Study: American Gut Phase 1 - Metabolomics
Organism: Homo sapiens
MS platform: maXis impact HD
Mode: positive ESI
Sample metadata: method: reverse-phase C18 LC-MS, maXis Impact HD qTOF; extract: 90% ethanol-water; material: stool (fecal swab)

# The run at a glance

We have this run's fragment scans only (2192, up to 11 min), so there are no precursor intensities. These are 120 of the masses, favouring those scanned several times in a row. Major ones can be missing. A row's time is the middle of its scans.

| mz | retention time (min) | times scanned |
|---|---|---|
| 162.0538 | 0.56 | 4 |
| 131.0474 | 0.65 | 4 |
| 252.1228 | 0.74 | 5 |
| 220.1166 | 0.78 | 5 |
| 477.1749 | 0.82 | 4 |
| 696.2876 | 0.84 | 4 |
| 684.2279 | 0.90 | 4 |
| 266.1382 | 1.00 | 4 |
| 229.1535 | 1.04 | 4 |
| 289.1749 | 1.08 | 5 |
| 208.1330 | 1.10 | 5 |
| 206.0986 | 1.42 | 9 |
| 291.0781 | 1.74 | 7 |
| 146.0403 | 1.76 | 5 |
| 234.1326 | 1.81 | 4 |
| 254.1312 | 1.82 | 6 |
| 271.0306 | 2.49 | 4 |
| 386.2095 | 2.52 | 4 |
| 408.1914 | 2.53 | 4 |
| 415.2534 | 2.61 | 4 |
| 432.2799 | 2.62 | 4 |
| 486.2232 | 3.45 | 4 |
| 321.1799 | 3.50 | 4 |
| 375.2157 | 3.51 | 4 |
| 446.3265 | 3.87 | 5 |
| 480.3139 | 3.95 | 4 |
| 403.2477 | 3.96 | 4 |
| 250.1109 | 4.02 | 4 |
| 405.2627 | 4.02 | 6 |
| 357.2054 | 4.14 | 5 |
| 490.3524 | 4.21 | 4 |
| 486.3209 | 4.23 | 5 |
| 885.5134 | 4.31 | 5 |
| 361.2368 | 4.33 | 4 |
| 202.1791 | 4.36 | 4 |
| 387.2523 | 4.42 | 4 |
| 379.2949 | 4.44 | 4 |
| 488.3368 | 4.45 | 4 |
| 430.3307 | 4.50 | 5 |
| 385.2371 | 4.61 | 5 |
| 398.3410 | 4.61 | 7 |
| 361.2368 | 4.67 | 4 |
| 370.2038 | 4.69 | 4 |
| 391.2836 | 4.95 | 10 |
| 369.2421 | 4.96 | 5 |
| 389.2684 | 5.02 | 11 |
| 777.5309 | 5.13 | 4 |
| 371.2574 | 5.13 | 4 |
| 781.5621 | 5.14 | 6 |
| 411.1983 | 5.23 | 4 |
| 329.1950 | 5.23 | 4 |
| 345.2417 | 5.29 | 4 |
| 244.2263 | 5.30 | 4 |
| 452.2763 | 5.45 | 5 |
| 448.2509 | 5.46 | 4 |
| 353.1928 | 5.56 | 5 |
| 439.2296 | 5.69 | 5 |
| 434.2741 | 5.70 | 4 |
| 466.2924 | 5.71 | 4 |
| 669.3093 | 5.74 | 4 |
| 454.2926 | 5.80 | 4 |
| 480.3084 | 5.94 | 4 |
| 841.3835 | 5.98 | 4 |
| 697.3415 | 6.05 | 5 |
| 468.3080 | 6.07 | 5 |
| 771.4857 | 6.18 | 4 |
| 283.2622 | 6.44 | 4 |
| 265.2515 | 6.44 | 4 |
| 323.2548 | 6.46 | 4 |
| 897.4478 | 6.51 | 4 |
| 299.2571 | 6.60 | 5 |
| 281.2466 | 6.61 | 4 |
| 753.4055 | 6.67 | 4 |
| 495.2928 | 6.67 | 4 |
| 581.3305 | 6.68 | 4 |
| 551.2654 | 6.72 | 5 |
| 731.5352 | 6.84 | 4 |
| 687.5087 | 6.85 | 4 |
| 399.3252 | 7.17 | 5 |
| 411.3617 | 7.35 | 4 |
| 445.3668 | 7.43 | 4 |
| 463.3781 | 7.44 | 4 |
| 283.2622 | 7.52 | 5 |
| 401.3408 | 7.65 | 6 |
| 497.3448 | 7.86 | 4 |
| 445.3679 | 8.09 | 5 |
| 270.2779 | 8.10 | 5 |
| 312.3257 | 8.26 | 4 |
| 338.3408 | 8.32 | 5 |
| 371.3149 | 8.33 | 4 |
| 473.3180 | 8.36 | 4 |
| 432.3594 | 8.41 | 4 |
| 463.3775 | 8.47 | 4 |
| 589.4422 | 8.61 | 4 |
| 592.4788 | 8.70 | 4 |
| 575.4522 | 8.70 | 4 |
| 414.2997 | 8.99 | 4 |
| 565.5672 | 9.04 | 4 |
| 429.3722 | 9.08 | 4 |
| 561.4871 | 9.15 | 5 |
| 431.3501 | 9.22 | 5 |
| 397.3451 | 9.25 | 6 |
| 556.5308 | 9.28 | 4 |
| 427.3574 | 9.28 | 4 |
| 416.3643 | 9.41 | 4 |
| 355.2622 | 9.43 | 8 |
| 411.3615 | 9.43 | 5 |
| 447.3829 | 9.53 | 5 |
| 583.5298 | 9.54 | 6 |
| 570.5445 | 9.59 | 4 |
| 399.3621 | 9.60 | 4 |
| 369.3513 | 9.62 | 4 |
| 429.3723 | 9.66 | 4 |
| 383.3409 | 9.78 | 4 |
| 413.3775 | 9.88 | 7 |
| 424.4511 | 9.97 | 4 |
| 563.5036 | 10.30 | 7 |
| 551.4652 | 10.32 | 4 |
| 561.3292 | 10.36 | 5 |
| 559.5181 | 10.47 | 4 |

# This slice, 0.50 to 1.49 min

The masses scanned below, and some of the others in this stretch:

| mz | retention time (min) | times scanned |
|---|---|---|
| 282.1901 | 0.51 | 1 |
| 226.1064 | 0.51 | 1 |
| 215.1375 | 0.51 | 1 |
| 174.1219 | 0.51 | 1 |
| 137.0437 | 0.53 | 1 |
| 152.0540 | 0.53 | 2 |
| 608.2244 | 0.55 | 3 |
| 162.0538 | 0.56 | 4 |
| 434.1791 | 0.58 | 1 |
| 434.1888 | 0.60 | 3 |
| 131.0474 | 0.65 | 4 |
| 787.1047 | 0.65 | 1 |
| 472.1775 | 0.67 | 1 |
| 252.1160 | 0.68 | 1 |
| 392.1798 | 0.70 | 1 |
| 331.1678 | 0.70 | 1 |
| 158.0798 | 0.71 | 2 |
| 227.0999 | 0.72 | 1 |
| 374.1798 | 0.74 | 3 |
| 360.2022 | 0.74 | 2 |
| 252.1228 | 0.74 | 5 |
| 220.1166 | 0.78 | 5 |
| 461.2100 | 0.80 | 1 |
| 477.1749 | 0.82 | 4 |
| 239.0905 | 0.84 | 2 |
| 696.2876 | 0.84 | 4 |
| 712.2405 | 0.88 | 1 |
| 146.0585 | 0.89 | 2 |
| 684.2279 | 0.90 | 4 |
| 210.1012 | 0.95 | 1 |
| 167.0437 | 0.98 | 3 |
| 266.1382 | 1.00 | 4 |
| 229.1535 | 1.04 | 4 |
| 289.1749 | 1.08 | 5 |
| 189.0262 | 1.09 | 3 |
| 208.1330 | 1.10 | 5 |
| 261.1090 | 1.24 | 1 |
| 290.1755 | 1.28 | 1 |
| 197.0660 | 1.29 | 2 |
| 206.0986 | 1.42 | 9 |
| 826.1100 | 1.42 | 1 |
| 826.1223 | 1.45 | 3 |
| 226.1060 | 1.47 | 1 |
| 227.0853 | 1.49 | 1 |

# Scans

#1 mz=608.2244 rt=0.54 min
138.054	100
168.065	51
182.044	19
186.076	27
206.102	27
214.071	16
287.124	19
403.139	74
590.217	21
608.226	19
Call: Best formula C26H31F2N7O8 as [M+H]+; not identified further.
Peak assignments: 608.226 C26H32F2N7O8+ (precursor); 590.217 C26H30F2N7O7+ (H2O lost)

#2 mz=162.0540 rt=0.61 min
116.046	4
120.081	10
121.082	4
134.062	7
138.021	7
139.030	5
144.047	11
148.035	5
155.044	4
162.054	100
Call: Ion formula C9H8NO2+; adduct and structure open.

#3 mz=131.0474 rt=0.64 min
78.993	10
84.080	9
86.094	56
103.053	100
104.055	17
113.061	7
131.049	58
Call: Neutral losses: CO to 103.053. Low-mass fragments fit 84.080 C5H10N+.

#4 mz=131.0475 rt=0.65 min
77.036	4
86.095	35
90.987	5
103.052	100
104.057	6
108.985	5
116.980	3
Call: Neutral losses: CO to 103.052.

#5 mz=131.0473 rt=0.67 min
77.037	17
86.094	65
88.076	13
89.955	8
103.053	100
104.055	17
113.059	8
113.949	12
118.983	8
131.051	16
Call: Neutral losses: CO to 103.053.

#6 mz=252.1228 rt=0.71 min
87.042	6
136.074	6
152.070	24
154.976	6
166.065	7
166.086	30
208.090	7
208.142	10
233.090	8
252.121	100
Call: Likely formula C13H17NO4 ([M+H]+, ion C13H18NO4+).

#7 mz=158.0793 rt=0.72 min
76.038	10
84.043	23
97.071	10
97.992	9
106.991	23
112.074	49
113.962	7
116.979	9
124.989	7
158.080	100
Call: Neutral losses: CH2O2 to 112.074. Low-mass fragments fit 76.038 C2H6NO2+.

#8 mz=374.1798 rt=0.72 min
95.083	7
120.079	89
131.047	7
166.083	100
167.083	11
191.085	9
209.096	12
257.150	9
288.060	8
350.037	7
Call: Best ion formula, uncertain: C17H28NO8+. A better scan would help confirm this. Estimated probability 0.78.
Peak assignments: 191.085 C15H11+; 120.079 C8H10N+

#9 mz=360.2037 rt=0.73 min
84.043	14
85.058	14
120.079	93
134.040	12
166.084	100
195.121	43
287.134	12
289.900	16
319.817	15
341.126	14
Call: Unassigned.

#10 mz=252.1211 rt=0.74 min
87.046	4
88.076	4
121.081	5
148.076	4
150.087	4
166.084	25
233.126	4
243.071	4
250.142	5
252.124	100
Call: Low-mass fragments fit 88.076 C4H10NO+.

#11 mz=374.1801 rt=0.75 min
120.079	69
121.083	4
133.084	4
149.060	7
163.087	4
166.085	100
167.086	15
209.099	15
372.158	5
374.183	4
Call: Best ion formula, uncertain: C17H28NO8+. A better scan would help confirm this. Estimated probability 0.76.
Peak assignments: 209.099 C8H17O6+; 166.085 C9H12NO2+; 133.084 C6H13O3+; 120.079 C8H10N+

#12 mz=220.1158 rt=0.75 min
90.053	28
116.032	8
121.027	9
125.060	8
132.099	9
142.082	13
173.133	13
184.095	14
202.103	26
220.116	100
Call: Ion formula C9H18NO5+; adduct and structure open. A better scan would help confirm this.

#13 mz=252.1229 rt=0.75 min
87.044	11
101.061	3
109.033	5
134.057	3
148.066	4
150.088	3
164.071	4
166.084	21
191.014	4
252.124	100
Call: Low-mass fragments fit 87.044 C4H7O2+.

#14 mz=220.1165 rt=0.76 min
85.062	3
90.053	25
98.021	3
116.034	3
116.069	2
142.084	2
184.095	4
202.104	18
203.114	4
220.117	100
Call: Level 3: C9H17NO5 | [M+H]+ | pantothenic acid or isomer | C(CC(=O)O)NC(=O)C(O)C(C)(C)CO.
Peak assignments: 220.117 C9H18NO5+ (precursor); 202.104 C9H16NO4+ (H2O lost); 184.095 C9H14NO3+ (2 H2O lost); 142.084 C7H12NO2+ (C2H6O3 lost); 116.034 C4H6NO3+; 90.053 C3H8NO2+

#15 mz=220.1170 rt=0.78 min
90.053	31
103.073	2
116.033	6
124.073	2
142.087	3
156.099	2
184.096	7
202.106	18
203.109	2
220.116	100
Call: Neutral formula C9H17NO5 ([M+H]+); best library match pantothenic acid, SMILES CC(C)(CO)C(O)C(=O)NCCC(=O)O.
Peak assignments: 220.116 C9H18NO5+ (precursor); 202.106 C9H16NO4+ (H2O lost); 184.096 C9H14NO3+ (2 H2O lost); 116.033 C4H6NO3+ from *C(=O)NCCC(=O)O; 90.053 C3H8NO2+

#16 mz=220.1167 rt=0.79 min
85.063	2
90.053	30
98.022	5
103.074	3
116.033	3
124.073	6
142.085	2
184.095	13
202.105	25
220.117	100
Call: C9H17NO5, seen as [M+H]+. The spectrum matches pantothenic acid, CC(C)(CO)C(O)C(=O)NCCC(=O)O (MSI level 2).
Peak assignments: 220.117 C9H18NO5+ (precursor); 202.105 C9H16NO4+ (H2O lost); 184.095 C9H14NO3+ (2 H2O lost); 142.085 C7H12NO2+ (C2H6O3 lost); 116.033 C4H6NO3+ from *C(=O)NCCC(=O)O; 103.074 C5H11O2+ from *C(O)C(C)(C)CO; 98.022 C4H4NO2+; 90.053 C3H8NO2+; 85.063 C5H9O+

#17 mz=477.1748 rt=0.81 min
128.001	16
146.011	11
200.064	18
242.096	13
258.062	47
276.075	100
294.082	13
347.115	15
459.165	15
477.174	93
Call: Tentative formulas, best first: C22H26FN4O7+, score 0.16.

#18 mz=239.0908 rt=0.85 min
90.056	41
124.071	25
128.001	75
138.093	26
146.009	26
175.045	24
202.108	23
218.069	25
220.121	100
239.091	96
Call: Low-mass fragments fit 90.056 C3H8NO2+.

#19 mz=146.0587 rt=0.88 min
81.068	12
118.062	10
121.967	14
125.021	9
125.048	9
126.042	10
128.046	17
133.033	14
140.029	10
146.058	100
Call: Best ion formula, uncertain: C9H8NO+. A better scan would help confirm this.

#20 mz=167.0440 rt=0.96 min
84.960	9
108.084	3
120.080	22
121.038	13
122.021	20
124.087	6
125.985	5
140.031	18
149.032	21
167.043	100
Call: Neutral losses: H2O to 149.032, HCN to 140.031, CH3NO to 122.021, CH2O2 to 121.038.

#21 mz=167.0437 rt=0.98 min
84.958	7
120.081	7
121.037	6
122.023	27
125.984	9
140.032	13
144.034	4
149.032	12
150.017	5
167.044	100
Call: Best ion formula, uncertain: C7H7N2O3+.

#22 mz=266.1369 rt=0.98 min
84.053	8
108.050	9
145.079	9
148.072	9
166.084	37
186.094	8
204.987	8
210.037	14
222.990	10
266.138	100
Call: Best ion formula, uncertain: C14H20NO4+. A better scan would help confirm this.

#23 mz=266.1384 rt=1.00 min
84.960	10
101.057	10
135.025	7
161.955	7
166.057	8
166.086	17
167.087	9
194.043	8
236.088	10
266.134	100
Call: Best ion formula, uncertain: C14H20NO4+.

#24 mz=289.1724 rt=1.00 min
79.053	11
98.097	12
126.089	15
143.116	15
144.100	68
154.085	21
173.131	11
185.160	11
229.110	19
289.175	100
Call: Low-mass fragments fit 173.131 C13H17+, 98.097 C6H12N+.

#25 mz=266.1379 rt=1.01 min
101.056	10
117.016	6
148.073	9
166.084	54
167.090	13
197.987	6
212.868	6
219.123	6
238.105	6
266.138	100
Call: Best ion formula, uncertain: C14H20NO4+. Estimated probability 0.81.
Peak assignments: 266.138 C14H20NO4+ (precursor); 238.105 C12H16NO4+ (C2H4 lost); 166.084 C9H12NO2+

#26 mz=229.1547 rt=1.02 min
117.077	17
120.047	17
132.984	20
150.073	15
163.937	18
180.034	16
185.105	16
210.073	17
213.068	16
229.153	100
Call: Ion formula C11H21N2O3+; adduct and structure open. A better scan would help confirm this.

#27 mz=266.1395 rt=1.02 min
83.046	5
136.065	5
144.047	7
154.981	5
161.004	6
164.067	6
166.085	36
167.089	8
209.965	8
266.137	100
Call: Best ion formula, uncertain: C14H20NO4+. A better scan would help confirm this.

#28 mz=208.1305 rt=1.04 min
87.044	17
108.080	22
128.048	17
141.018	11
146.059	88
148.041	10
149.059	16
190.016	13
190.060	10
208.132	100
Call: Low-mass fragments fit 108.080 C7H10N+, 87.044 C4H7O2+.

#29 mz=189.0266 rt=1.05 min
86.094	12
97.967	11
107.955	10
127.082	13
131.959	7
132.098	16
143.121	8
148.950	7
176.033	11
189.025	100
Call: Ion formula C7H6N2NaO3+; adduct and structure open. This ion alone may not settle the call.

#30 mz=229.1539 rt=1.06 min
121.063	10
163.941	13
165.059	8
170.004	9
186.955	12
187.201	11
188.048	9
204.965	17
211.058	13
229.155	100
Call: Ion formula C11H21N2O3+; adduct and structure open. A better scan would help confirm this.

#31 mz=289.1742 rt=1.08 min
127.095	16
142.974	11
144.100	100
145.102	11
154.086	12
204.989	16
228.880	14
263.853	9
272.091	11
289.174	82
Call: Low-mass fragments fit 154.086 C8H12NO2+.

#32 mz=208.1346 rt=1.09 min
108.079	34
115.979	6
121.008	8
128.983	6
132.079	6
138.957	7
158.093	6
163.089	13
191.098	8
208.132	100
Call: Best ion formula, uncertain: C12H18NO2+. A better scan would help confirm this.

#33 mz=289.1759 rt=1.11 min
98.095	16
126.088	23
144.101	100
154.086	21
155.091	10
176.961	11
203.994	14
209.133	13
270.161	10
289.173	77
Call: Low-mass fragments fit 154.086 C8H12NO2+, 98.095 C6H12N+. Tentative formulas, best first: C13H25N2O5+, score 0.10.

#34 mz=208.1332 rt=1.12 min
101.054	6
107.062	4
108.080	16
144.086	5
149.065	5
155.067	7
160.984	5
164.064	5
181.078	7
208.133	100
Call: Best ion formula, uncertain: C12H18NO2+.

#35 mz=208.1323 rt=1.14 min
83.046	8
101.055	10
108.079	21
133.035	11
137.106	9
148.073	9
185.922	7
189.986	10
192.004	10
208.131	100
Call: Best ion formula, uncertain: C12H18NO2+.

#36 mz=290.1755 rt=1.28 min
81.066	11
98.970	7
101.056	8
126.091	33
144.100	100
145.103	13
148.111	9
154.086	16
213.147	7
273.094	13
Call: Best ion formula, uncertain: C17H24NO3+. Estimated probability 0.61.
Peak assignments: 213.147 C12H21O3+ (C5H3N lost); 154.086 C8H12NO2+; 148.111 C10H14N+; 144.100 C7H14NO2+; 126.091 C7H12NO+

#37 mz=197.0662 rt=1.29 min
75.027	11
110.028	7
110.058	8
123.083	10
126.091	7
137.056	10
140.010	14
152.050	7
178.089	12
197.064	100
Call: Best ion formula, uncertain: C7H9N4O3+. A better scan would help confirm this.

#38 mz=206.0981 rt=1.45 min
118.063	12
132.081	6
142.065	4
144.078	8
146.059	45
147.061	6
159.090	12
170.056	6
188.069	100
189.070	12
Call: Low-mass fragments fit 132.081 C9H10N+.

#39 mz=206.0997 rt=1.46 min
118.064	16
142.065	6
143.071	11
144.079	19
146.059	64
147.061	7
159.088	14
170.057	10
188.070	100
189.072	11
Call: Low-mass fragments fit 144.079 C10H10N+, 118.064 C8H8N+.

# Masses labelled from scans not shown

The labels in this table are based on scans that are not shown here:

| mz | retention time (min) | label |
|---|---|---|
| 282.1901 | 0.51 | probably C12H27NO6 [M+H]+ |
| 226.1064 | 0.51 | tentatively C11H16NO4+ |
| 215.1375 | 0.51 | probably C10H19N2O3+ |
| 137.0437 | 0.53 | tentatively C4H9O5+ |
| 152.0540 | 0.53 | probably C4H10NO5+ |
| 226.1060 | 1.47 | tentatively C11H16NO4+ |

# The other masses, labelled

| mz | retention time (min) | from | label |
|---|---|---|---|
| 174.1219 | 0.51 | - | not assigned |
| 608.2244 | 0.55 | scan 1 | probably C26H31F2N7O8 [M+H]+ |
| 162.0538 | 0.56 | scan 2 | probably C9H8NO2+ |
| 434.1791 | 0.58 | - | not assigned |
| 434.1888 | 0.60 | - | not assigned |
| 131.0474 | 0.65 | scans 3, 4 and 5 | not assigned |
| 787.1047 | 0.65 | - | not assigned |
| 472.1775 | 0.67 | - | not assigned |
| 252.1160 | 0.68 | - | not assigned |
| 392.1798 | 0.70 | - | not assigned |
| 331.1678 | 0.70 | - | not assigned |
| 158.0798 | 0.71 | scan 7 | not assigned |
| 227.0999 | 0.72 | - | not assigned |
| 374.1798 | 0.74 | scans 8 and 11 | tentatively C17H28NO8+ |
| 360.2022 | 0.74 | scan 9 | not assigned |
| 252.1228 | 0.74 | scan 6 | probably C13H17NO4 [M+H]+ |
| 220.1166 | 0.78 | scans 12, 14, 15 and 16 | putatively pantothenic acid, C9H17NO5 [M+H]+ |
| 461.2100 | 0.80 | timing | probably [2M+Na]+ of the molecule that gives 220.1166 (putatively pantothenic acid) |
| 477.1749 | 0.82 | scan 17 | not assigned |
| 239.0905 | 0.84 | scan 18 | not assigned |
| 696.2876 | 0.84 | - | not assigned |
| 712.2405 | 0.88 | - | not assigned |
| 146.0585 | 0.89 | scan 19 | tentatively C9H8NO+ |
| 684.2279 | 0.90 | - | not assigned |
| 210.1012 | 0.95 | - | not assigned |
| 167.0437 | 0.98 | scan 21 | tentatively C7H7N2O3+ |
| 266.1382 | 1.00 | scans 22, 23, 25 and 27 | tentatively C14H20NO4+ |
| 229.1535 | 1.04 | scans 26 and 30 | probably C11H21N2O3+ |
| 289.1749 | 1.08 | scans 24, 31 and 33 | not assigned |
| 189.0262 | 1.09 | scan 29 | probably C7H6N2NaO3+ |
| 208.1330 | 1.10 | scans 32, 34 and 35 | tentatively C12H18NO2+ |
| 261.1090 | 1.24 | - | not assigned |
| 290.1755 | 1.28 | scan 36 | tentatively C17H24NO3+ |
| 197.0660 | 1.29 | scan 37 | tentatively C7H9N4O3+ |
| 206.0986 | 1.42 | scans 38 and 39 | not assigned |
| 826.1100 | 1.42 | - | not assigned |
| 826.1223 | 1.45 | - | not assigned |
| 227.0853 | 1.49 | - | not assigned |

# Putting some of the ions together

- At 0.78 min, 2 masses probably come from one molecule, putatively pantothenic acid (C9H17NO5): 220.1166 [M+H]+ and 461.2100 [2M+Na]+.